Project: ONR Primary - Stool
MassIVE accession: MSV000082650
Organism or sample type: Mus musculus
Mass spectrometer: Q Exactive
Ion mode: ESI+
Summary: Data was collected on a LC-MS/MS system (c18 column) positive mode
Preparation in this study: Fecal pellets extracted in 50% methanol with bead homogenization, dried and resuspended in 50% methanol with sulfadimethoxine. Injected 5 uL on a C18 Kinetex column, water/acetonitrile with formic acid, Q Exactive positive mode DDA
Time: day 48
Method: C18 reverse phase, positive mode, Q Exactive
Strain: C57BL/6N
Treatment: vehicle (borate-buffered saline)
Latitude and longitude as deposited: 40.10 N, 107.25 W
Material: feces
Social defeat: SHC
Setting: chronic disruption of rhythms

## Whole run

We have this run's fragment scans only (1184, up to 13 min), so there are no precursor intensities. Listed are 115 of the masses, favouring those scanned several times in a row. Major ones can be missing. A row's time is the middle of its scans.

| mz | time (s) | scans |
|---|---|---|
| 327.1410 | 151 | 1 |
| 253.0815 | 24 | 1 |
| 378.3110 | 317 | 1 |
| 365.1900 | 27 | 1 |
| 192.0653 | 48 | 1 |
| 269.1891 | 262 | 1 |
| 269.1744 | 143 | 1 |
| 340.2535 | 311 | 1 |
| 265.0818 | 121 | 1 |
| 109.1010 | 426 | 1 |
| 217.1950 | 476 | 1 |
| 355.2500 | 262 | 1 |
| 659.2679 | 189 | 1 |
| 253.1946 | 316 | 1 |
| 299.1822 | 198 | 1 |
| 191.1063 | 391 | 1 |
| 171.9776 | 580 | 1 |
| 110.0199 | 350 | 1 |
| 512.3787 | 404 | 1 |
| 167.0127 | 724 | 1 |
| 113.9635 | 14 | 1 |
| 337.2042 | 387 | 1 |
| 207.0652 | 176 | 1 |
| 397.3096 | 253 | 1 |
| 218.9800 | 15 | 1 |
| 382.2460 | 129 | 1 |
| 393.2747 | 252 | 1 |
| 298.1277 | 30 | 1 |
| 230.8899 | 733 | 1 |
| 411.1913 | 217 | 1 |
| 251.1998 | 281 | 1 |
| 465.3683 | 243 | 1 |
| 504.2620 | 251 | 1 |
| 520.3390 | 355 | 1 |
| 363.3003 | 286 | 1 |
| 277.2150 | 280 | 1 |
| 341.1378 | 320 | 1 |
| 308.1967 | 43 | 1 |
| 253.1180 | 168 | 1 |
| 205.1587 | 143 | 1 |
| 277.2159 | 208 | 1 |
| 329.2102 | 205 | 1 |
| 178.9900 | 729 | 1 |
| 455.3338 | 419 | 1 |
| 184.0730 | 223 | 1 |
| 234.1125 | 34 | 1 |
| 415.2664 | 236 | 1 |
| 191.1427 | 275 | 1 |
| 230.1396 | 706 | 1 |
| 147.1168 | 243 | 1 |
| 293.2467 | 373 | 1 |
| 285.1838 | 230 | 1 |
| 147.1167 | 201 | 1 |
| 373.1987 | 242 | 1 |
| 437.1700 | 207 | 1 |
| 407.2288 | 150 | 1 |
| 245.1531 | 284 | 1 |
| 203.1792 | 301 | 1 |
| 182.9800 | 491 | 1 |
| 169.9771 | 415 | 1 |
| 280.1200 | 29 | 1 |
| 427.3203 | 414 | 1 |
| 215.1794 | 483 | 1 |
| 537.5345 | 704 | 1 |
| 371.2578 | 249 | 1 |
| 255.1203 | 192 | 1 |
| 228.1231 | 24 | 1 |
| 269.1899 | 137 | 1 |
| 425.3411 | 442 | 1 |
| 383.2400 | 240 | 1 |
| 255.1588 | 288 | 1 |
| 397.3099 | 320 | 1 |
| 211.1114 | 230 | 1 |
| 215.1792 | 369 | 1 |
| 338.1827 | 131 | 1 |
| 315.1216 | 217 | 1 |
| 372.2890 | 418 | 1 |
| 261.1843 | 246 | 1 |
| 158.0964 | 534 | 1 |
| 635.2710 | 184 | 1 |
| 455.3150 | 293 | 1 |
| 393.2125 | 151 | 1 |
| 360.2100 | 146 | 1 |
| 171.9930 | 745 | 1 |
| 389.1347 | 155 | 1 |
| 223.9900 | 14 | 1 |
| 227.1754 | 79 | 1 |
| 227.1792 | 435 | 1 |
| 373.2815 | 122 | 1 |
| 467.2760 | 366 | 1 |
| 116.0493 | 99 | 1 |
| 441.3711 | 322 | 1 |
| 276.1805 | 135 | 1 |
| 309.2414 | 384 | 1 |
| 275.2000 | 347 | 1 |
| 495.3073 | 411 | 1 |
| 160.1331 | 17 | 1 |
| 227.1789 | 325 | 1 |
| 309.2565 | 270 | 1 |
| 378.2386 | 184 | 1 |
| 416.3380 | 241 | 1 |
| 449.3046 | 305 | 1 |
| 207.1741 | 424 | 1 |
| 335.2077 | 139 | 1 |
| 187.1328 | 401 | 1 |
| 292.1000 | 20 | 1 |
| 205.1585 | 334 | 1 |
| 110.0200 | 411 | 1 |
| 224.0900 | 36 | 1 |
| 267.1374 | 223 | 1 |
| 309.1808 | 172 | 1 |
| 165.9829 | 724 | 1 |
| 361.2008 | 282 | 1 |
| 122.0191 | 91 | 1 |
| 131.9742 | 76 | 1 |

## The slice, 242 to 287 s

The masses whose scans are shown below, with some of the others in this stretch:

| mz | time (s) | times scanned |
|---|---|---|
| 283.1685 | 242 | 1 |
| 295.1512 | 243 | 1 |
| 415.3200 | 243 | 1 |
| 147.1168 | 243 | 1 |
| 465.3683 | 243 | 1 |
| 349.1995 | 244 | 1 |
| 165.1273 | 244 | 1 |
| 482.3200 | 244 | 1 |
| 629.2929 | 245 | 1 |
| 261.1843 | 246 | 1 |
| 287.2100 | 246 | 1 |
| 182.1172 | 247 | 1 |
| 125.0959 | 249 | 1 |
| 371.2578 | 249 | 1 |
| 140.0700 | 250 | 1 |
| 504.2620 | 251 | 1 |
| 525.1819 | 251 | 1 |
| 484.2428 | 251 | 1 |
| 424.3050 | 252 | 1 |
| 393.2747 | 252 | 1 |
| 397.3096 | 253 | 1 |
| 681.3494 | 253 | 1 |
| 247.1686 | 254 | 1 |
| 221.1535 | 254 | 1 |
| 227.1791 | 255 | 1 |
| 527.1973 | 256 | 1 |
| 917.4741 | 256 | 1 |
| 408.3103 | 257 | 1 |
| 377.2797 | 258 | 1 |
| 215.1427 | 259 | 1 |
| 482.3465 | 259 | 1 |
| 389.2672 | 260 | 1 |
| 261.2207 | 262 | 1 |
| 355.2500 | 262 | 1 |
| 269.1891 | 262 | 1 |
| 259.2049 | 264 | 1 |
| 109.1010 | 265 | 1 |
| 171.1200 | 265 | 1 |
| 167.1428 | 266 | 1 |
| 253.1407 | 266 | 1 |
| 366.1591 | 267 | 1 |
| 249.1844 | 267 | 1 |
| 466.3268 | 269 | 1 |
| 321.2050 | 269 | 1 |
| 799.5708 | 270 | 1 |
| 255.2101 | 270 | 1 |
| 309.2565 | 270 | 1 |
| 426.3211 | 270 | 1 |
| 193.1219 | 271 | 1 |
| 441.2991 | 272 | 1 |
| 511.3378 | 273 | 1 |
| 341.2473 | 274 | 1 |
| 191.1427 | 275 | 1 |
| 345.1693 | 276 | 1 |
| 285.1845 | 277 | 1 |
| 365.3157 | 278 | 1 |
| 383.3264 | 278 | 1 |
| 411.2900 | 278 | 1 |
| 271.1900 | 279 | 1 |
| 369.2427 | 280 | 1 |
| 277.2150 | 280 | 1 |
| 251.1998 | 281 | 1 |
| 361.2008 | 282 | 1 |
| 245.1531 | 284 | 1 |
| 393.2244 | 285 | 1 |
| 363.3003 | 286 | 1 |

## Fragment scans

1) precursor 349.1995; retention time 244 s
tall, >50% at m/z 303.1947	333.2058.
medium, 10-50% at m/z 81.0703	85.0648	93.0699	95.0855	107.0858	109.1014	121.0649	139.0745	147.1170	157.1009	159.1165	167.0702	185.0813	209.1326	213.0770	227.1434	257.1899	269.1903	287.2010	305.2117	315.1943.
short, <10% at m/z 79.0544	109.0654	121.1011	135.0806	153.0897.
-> Tentative composition C20H29O5+.
Peak assignments:
79.0544: C6H7+
81.0703: C6H9+
85.0648: C5H9O+
93.0699: C7H9+
95.0855: C7H11+
107.0858: C8H11+
109.0654: C7H9O+
109.1014: C8H13+
121.0649: C8H9O+
121.1011: C9H13+
135.0806: C9H11O+
139.0745: C8H11O2+
147.1170: C11H15+
157.1009: C12H13+
159.1165: C12H15+
167.0702: C9H11O3+
185.0813: C9H13O4+
227.1434: C16H19O+
257.1899: C18H25O+ (loss of C2H4O4)
269.1903: C19H25O+ (loss of CH4O4)
287.2010: C19H27O2+ (loss of CH2O3)
303.1947: C19H27O3+ (loss of CH2O2)
305.2117: C19H29O3+ (loss of CO2)
Structure candidates for C20H28O5 [M+H]+, most likely first:
Gibberellin A53, C=C1CC23CC1(O)CCC2C1(C)CCCC(C)(C(=O)O)C1C3C(=O)O, p=0.15
not listed, p=0.85

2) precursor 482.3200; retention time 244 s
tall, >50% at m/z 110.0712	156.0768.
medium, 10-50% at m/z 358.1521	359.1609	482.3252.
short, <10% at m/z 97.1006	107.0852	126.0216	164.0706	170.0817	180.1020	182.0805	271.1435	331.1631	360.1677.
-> Tentative composition C25H44N3O6+. This scan alone may not settle the call.
Peak assignments:
110.0712: C5H8N3+
156.0768: C6H10N3O2+
164.0706: C9H10NO2+
170.0817: C8H12NO3+
180.1020: C10H14NO2+
482.3252: precursor

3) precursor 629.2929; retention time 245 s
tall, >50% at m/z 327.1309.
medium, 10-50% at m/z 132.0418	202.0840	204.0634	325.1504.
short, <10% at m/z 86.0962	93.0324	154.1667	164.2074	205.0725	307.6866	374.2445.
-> C33H42N4NaO7+; most likely C33H42N4O7 as [M+Na]+. No structure assigned. Likely class: Tetrapyrroles and derivatives.
Peak assignments:
86.0962: C5H12N+
132.0418: C6H7NNaO+
202.0840: C10H13NNaO2+
204.0634: C9H11NNaO3+
205.0725: C9H9N4O2+
325.1504: C14H21N4O5+

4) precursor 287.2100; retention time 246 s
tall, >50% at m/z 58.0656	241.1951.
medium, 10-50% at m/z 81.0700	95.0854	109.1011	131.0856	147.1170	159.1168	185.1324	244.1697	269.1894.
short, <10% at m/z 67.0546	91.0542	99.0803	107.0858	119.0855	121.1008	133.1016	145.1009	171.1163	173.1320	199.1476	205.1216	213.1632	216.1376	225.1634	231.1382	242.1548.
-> By mass alone: 173.1320 C13H17+, 171.1163 C13H15+, 159.1168 C12H15+, 147.1170 C11H15+, 145.1009 C11H13+, 133.1016 C10H13+, 131.0856 C10H11+, 121.1008 C9H13+, 119.0855 C9H11+, 109.1011 C8H13+, 107.0858 C8H11+, 99.0803 C6H11O+, 95.0854 C7H11+, 91.0542 C7H7+, 81.0700 C6H9+, 67.0546 C5H7+, 58.0656 C3H8N+.

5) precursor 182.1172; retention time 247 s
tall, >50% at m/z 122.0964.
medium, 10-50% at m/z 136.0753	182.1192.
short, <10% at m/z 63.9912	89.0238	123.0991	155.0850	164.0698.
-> C10H16NO2+; most likely C10H15NO2 as [M+H]+. No structure assigned.
Peak assignments:
122.0964: C8H12N+ (loss of C2H4O2)
136.0753: C8H10NO+ (loss of C2H6O)
182.1192: precursor

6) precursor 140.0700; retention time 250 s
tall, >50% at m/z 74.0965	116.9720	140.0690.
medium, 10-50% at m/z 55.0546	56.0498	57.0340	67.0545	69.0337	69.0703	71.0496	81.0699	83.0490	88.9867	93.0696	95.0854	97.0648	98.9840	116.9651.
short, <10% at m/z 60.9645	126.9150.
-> Neutral losses: HNCO to 97.0648. By mass alone: 97.0648 C6H9O+, 93.0696 C7H9+, 83.0490 C5H7O+, 81.0699 C6H9+, 74.0965 C4H12N+, 71.0496 C4H7O+, 69.0703 C5H9+, 69.0337 C4H5O+, 67.0545 C5H7+, 57.0340 C3H5O+, 56.0498 C3H6N+, 55.0546 C4H7+.

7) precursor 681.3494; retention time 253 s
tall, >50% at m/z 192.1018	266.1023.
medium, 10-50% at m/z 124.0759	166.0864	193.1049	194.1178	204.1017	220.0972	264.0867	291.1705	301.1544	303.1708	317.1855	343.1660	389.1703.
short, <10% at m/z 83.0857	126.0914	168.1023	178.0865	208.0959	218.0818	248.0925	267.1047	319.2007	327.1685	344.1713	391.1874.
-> By mass alone: 126.0914 C7H12NO+, 124.0759 C7H10NO+.

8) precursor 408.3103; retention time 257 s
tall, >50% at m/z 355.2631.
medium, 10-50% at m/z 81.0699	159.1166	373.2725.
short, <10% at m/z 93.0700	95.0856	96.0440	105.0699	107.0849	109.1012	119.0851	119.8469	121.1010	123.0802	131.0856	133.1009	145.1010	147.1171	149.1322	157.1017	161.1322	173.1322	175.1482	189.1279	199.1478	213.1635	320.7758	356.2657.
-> Composition C24H42NO4+; not identified further. Likely class: Steroids and steroid derivatives.
Peak assignments:
81.0699: C6H9+
93.0700: C7H9+
95.0856: C7H11+
105.0699: C8H9+
107.0849: C8H11+
109.1012: C8H13+
119.0851: C9H11+
121.1010: C9H13+
123.0802: C8H11O+
131.0856: C10H11+
133.1009: C10H13+
145.1010: C11H13+
147.1171: C11H15+
149.1322: C11H17+
157.1017: C12H13+
159.1166: C12H15+
161.1322: C12H17+
173.1322: C13H17+
175.1482: C13H19+
189.1279: C13H17O+
199.1478: C15H19+
213.1635: C16H21+
355.2631: C24H35O2+ (loss of 2 H2O + NH3)
373.2725: C24H37O3+ (loss of H2O + NH3)
Structure candidates for C24H38O4 [M+NH4]+, most likely first:
Apocholic acid, CC(CCC(=O)O)C1CCC2=C3CCC4CC(O)CCC4(C)C3CC(O)C21C, p=0.37
7alpha-hydroxy-3-oxo-5beta-cholan-24-oate, CC(CCC(=O)O)C1CCC2C3C(O)CC4CC(=O)CCC4(C)C3CCC12C, p=0.07
not listed, p=0.56

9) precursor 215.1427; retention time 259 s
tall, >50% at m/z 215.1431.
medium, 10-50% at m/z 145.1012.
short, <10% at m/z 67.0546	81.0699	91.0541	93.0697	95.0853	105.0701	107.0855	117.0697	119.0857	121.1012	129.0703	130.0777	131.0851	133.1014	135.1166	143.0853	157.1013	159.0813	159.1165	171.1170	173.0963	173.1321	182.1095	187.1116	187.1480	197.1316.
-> Composition C15H19O+; not identified further.
Peak assignments:
67.0546: C5H7+
81.0699: C6H9+
91.0541: C7H7+
93.0697: C7H9+
95.0853: C7H11+
105.0701: C8H9+
107.0855: C8H11+
117.0697: C9H9+ (loss of C6H10O)
119.0857: C9H11+ (loss of C6H8O)
121.1012: C9H13+ (loss of C6H6O)
129.0703: C10H9+ (loss of C5H10O)
131.0851: C10H11+ (loss of C5H8O)
133.1014: C10H13+ (loss of C5H6O)
135.1166: C10H15+ (loss of C5H4O)
143.0853: C11H11+ (loss of C4H8O)
145.1012: C11H13+ (loss of C4H6O)
157.1013: C12H13+ (loss of C3H6O)
159.0813: C11H11O+ (loss of C4H8)
159.1165: C12H15+ (loss of C3H4O)
171.1170: C13H15+ (loss of C2H4O)
173.0963: C12H13O+ (loss of C3H6)
173.1321: C13H17+ (loss of C2H2O)
182.1095: C14H14+•
187.1116: C13H15O+ (loss of C2H4)
187.1480: C14H19+ (loss of CO)
197.1316: C15H17+ (loss of H2O)
215.1431: precursor

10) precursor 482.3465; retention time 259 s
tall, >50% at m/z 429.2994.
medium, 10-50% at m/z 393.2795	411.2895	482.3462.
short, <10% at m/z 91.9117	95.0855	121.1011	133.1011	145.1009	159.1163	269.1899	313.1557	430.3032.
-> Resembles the [M+NH4]+ spectrum of trihydroxycholestanoic acid (CC(CCCC(C)C1CCC2C3C(O)CC4CC(O)CCC4(C)C3CC(O)C12C)C(=O)O, m/z 468.3684); the precursor differs by +O -H2. 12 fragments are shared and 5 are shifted. Likely C27H44O6, observed as [M+NH4]+. The formula is firmer than the structure.
Peak assignments:
95.0855: C7H11+
121.1011: C9H13+
133.1011: C10H13+
145.1009: C11H13+
159.1163: C12H15+
393.2795: C27H37O2+
411.2895: C27H39O3+
429.2994: C27H41O4+ (loss of 2 H2O + NH3)
482.3462: precursor

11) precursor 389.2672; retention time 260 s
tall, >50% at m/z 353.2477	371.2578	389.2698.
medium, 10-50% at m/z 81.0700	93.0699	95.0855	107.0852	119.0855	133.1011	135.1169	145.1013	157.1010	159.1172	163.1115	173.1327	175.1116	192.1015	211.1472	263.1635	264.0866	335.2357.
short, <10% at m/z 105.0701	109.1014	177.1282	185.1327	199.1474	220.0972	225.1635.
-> Composition C24H37O4+; not identified further. Likely class: Steroids and steroid derivatives.
Peak assignments:
81.0700: C6H9+
93.0699: C7H9+
95.0855: C7H11+
105.0701: C8H9+
107.0852: C8H11+
109.1014: C8H13+
119.0855: C9H11+
133.1011: C10H13+
135.1169: C10H15+
145.1013: C11H13+
157.1010: C12H13+
159.1172: C12H15+
163.1115: C11H15O+
173.1327: C13H17+
175.1116: C12H15O+
177.1282: C12H17O+
185.1327: C14H17+
199.1474: C15H19+
211.1472: C16H19+
225.1635: C17H21+
263.1635: C16H23O3+
335.2357: C24H31O+ (loss of 3 H2O)
353.2477: C24H33O2+ (loss of 2 H2O)
371.2578: C24H35O3+ (loss of H2O)
389.2698: precursor
Structure candidates, most likely first:
3beta-Hydroxy-7-oxochol-5-en-24-oic Acid, CC(CCC(=O)O)C1CCC2C3C(=O)C=C4CC(O)CCC4(C)C3CCC12C as [M+H]+, p=0.18
3beta-Hydroxy-11-oxo-5beta-chol-8-en-24-oic Acid, CC(CCC(=O)O)C1CCC2C3=C(C(=O)CC21C)C1(C)CCC(O)CC1CC3 as [M+H]+, p=0.14
CC(CCC(=O)O)C1CCC2C3C(=O)C(O)C4CC(O)CCC4(C)C3CCC12C as [M+H-H2O]+, p=0.09
CC(CCC(=O)O)C1CCC2C3C(=O)CC4CCCCC4(C)C3C(=O)CC12C as [M+H]+, p=0.06
not listed, p=0.53

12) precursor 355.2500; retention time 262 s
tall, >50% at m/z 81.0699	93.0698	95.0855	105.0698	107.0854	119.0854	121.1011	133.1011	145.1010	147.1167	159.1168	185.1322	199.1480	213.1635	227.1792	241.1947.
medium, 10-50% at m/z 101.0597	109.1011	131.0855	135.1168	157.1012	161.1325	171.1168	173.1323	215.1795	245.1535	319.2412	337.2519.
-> Tentative formulas, best first: C19H36N2O2P+ 0.12. By mass alone: 161.1325 C12H17+, 147.1167 C11H15+, 145.1010 C11H13+, 135.1168 C10H15+, 133.1011 C10H13+, 131.0855 C10H11+, 121.1011 C9H13+, 119.0854 C9H11+, 109.1011 C8H13+, 107.0854 C8H11+, 105.0698 C8H9+, 101.0597 C5H9O2+, 95.0855 C7H11+, 93.0698 C7H9+, 81.0699 C6H9+.

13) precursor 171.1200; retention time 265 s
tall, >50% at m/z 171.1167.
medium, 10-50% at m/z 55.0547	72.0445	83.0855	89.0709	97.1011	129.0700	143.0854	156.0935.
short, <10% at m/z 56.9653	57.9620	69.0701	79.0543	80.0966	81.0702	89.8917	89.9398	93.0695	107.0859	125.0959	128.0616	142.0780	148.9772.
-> By mass alone: 97.1011 C7H13+, 89.0709 C3H9N2O+, 83.0855 C6H11+, 81.0702 C6H9+, 69.0701 C5H9+, 55.0547 C4H7+.

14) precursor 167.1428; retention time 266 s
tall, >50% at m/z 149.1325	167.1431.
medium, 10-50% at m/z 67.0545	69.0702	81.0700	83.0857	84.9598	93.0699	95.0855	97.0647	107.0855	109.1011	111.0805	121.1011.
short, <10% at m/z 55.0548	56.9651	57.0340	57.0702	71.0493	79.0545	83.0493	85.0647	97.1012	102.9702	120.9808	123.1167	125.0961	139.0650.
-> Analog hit: Citronellic acid | CC(C)=CCCC(C)CC(=O)O | [M+H-H2O]+ | delta +14.0157 | +CH2. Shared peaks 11, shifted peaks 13. That gives C11H19O+. Suggests one more CH2 (methylated form or homolog). Treat the relationship as a lead only.
Peak assignments:
55.0548: C4H7+
57.0340: C3H5O+
57.0702: C4H9+
67.0545: C5H7+
69.0702: C5H9+ (loss of C6H10O)
71.0493: C4H7O+ (loss of C7H12)
79.0545: C6H7+ (loss of C5H12O)
81.0700: C6H9+ (loss of C5H10O)
83.0493: C5H7O+ (loss of C6H12)
83.0857: C6H11+ (loss of C5H8O)
85.0647: C5H9O+ (loss of C6H10)
93.0699: C7H9+ (loss of C4H10O)
95.0855: C7H11+ (loss of C4H8O)
97.0647: C6H9O+ (loss of C5H10)
97.1012: C7H13+ (loss of C4H6O)
107.0855: C8H11+ (loss of C3H8O)
109.1011: C8H13+ (loss of C3H6O)
111.0805: C7H11O+ (loss of C4H8)
121.1011: C9H13+ (loss of C2H6O)
123.1167: C9H15+ (loss of C2H4O)
125.0961: C8H13O+ (loss of C3H6)
149.1325: C11H17+ (loss of H2O)
167.1431: precursor

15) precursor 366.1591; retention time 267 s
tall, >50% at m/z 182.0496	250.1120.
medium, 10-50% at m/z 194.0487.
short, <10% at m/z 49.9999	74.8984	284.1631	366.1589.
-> C16H24N5O3S+; most likely C16H23N5O3S as [M+H]+. No structure assigned. Likely class: Purine nucleosides.
Peak assignments:
182.0496: C6H8N5S+
194.0487: C7H8N5S+
250.1120: C11H16N5S+
366.1589: precursor
Structure candidates for C16H23N5O3S [M+H]+, most likely first:
CSc1nc(NCC=C(C)C)c2ncn(C3CC(O)C(CO)O3)c2n1 (in silico), p=0.19
not listed, p=0.81

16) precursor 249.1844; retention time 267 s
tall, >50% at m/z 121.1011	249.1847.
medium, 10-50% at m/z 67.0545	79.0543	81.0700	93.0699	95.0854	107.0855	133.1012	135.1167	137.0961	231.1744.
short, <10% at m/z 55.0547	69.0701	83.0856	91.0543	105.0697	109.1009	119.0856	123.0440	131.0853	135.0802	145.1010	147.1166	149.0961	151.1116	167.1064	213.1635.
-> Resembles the [M+H-H2O]+ spectrum of FA 18:3;O (m/z 277.2162); the precursor differs by -C2H4. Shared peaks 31, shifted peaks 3. That gives C16H25O2+. The link is tentative.
Peak assignments:
55.0547: C4H7+
67.0545: C5H7+
69.0701: C5H9+
79.0543: C6H7+
81.0700: C6H9+
83.0856: C6H11+
91.0543: C7H7+
93.0699: C7H9+
95.0854: C7H11+
105.0697: C8H9+
107.0855: C8H11+
109.1009: C8H13+
119.0856: C9H11+
121.1011: C9H13+
131.0853: C10H11+
133.1012: C10H13+
135.1167: C10H15+
137.0961: C9H13O+
145.1010: C11H13+
147.1166: C11H15+
149.0961: C10H13O+
213.1635: C16H21+ (loss of 2 H2O)
231.1744: C16H23O+ (loss of H2O)
249.1847: precursor

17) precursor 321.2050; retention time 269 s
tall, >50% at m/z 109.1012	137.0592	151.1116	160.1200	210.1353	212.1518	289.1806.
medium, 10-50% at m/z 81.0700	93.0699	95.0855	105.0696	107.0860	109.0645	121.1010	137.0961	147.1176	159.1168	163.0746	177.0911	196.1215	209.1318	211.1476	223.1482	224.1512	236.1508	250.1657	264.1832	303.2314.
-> Tentative composition C19H29O4+.
Peak assignments:
81.0700: C6H9+
93.0699: C7H9+
95.0855: C7H11+
105.0696: C8H9+
107.0860: C8H11+
109.0645: C7H9O+
109.1012: C8H13+
121.1010: C9H13+
137.0592: C8H9O2+
137.0961: C9H13O+
147.1176: C11H15+
151.1116: C10H15O+
159.1168: C12H15+
163.0746: C10H11O2+
177.0911: C11H13O2+
209.1318: C16H17+
211.1476: C16H19+
223.1482: C17H19+
289.1806: C18H25O3+ (loss of CH4O)

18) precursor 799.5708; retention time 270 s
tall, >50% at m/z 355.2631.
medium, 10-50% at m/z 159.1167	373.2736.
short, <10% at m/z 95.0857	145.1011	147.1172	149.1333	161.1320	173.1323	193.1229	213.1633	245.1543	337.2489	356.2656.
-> Composition C48H79O9+; not identified further. Another ion of the same compound would help confirm this.
Peak assignments:
159.1167: C12H15+
213.1633: C16H21+
245.1543: C16H21O2+
355.2631: C24H35O2+
373.2736: C24H37O3+

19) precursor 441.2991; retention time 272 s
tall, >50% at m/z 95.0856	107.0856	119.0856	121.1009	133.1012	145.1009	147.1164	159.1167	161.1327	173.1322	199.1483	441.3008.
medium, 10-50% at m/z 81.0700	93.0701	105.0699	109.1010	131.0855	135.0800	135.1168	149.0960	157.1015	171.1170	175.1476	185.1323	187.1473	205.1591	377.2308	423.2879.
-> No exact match. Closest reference: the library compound, COC(=O)C1(C)CCC2(C)CCC3(C)C(=C2C1)CC(=O)C1C2(C)CCC(=O)C(C)(C)C2CCC13C ([M+H]+ 483.3469), shifted by -42.0470 (-C3H6). (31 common, 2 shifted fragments) That gives C28H40O4 ([M+H]+). The scaffold is a hypothesis.
Peak assignments:
81.0700: C6H9+
93.0701: C7H9+
95.0856: C7H11+
105.0699: C8H9+
107.0856: C8H11+
109.1010: C8H13+
119.0856: C9H11+
121.1009: C9H13+
131.0855: C10H11+
133.1012: C10H13+
135.0800: C9H11O+
135.1168: C10H15+
145.1009: C11H13+
147.1164: C11H15+
149.0960: C10H13O+
157.1015: C12H13+
159.1167: C12H15+
161.1327: C12H17+
171.1170: C13H15+
173.1322: C13H17+
175.1476: C13H19+
187.1473: C14H19+
199.1483: C15H19+
205.1591: C14H21O+
423.2879: C28H39O3+ (loss of H2O)
441.3008: precursor

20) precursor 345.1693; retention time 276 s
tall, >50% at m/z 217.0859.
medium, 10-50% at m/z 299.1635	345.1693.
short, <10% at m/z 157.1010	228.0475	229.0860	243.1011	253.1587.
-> Composition C20H25O5+; not identified further. Likely class: Prenol lipids.
Peak assignments:
157.1010: C12H13+
217.0859: C13H13O3+
229.0860: C14H13O3+
243.1011: C15H15O3+
253.1587: C18H21O+ (loss of C2H4O4)
299.1635: C19H23O3+ (loss of CH2O2)
345.1693: precursor

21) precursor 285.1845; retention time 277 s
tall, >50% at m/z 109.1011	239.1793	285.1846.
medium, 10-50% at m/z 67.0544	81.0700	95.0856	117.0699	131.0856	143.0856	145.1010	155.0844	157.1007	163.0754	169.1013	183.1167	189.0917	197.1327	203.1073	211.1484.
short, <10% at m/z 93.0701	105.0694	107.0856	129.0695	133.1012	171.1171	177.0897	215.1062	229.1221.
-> Composition C19H25O2+; not identified further.
Peak assignments:
67.0544: C5H7+
81.0700: C6H9+
93.0701: C7H9+
95.0856: C7H11+
105.0694: C8H9+
107.0856: C8H11+
109.1011: C8H13+
117.0699: C9H9+
129.0695: C10H9+
131.0856: C10H11+
133.1012: C10H13+
143.0856: C11H11+
145.1010: C11H13+
157.1007: C12H13+
163.0754: C10H11O2+
169.1013: C13H13+
171.1171: C13H15+
183.1167: C14H15+
189.0917: C12H13O2+ (loss of C7H12)
197.1327: C15H17+ (loss of C4H8O2)
203.1073: C13H15O2+ (loss of C6H10)
211.1484: C16H19+ (loss of C3H6O2)
215.1062: C14H15O2+ (loss of C5H10)
229.1221: C15H17O2+ (loss of C4H8)
239.1793: C18H23+ (loss of CH2O2)
285.1846: precursor

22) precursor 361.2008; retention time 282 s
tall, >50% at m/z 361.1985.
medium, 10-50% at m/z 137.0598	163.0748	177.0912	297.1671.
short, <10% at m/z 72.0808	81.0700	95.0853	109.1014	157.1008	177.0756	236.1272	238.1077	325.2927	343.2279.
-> By mass alone: 157.1008 C12H13+, 109.1014 C8H13+, 95.0853 C7H11+, 81.0700 C6H9+, 72.0808 C4H10N+.

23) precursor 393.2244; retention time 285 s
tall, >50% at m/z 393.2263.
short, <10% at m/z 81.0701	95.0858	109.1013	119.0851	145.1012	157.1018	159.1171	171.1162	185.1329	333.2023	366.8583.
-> Tentative composition C20H34NaO6+.
Peak assignments:
81.0701: C6H9+
95.0858: C7H11+
109.1013: C8H13+
119.0851: C9H11+
145.1012: C11H13+
157.1018: C12H13+
159.1171: C12H15+
171.1162: C13H15+
185.1329: C14H17+
333.2023: C18H30NaO4+ (loss of C2H4O2)
393.2263: precursor

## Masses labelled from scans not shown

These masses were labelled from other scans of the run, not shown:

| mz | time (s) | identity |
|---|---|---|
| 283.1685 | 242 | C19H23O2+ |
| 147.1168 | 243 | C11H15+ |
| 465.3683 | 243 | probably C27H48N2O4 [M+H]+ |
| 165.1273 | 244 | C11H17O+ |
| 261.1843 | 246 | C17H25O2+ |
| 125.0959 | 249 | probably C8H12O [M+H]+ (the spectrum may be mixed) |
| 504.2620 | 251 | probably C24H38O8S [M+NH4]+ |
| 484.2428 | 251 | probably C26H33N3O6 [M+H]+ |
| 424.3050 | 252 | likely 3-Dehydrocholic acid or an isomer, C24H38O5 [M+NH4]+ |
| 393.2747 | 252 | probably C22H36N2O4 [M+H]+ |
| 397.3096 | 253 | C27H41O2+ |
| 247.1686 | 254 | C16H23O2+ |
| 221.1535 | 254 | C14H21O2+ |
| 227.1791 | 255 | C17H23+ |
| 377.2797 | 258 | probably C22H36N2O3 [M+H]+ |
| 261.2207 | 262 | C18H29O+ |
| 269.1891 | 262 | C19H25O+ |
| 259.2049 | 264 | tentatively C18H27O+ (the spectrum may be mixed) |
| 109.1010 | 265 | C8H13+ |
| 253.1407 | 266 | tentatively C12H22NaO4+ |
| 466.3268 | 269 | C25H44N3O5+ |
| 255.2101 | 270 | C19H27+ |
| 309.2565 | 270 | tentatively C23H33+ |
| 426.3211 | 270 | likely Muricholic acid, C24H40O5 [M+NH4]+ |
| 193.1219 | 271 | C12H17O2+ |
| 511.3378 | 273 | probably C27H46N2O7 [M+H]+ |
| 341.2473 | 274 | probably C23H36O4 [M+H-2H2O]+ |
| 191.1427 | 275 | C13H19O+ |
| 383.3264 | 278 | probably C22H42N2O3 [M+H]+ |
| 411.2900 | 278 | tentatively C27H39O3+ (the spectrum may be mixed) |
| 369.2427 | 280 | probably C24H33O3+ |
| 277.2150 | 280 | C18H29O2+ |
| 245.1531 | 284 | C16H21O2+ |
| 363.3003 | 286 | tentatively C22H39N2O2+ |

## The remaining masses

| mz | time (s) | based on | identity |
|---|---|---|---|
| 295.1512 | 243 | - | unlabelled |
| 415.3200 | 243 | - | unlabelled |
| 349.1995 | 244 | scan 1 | tentatively C20H29O5+ |
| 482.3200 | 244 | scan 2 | tentatively C25H44N3O6+ |
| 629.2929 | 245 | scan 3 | probably C33H42N4O7 [M+Na]+ |
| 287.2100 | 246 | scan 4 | unlabelled |
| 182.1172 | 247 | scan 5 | probably C10H15NO2 [M+H]+ |
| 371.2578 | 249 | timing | probably [M+H-2H2O]+ of the molecule that gives 424.3050 (likely 3-Dehydrocholic acid or an isomer) |
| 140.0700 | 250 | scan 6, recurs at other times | unlabelled (perhaps background, or a peak's tail) |
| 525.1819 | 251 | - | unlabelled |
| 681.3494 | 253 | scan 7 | unlabelled |
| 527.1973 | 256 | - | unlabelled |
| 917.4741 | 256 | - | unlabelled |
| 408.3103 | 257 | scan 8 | C24H42NO4+ |
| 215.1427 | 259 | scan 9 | C15H19O+ |
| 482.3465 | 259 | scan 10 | probably C27H44O6 [M+NH4]+ |
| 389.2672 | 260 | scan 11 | C24H37O4+ |
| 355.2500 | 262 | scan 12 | unlabelled |
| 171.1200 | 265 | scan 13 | unlabelled |
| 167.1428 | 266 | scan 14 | C11H19O+ |
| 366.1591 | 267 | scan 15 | probably C16H23N5O3S [M+H]+ |
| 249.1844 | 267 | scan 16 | C16H25O2+ |
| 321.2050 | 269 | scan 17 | tentatively C19H29O4+ |
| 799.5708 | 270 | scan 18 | probably C48H79O9+ |
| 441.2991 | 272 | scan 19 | probably C28H40O4 [M+H]+ |
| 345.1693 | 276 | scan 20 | C20H25O5+ |
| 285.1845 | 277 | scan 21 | C19H25O2+ |
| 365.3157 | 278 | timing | probably [M+H-H2O]+ of the molecule that gives 383.3264 (C22H42N2O3) |
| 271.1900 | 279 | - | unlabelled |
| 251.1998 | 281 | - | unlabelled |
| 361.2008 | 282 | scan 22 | unlabelled |
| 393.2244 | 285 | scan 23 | tentatively C20H34NaO6+ |

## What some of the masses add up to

- At 252 s, 2 masses probably come from one molecule, likely 3-Dehydrocholic acid or an isomer (C24H38O5): 424.3050 [M+NH4]+ and 371.2578 [M+H-2H2O]+.
- At 278 s, 2 masses probably come from one molecule, C22H42N2O3: 383.3264 [M+H]+ and 365.3157 [M+H-H2O]+.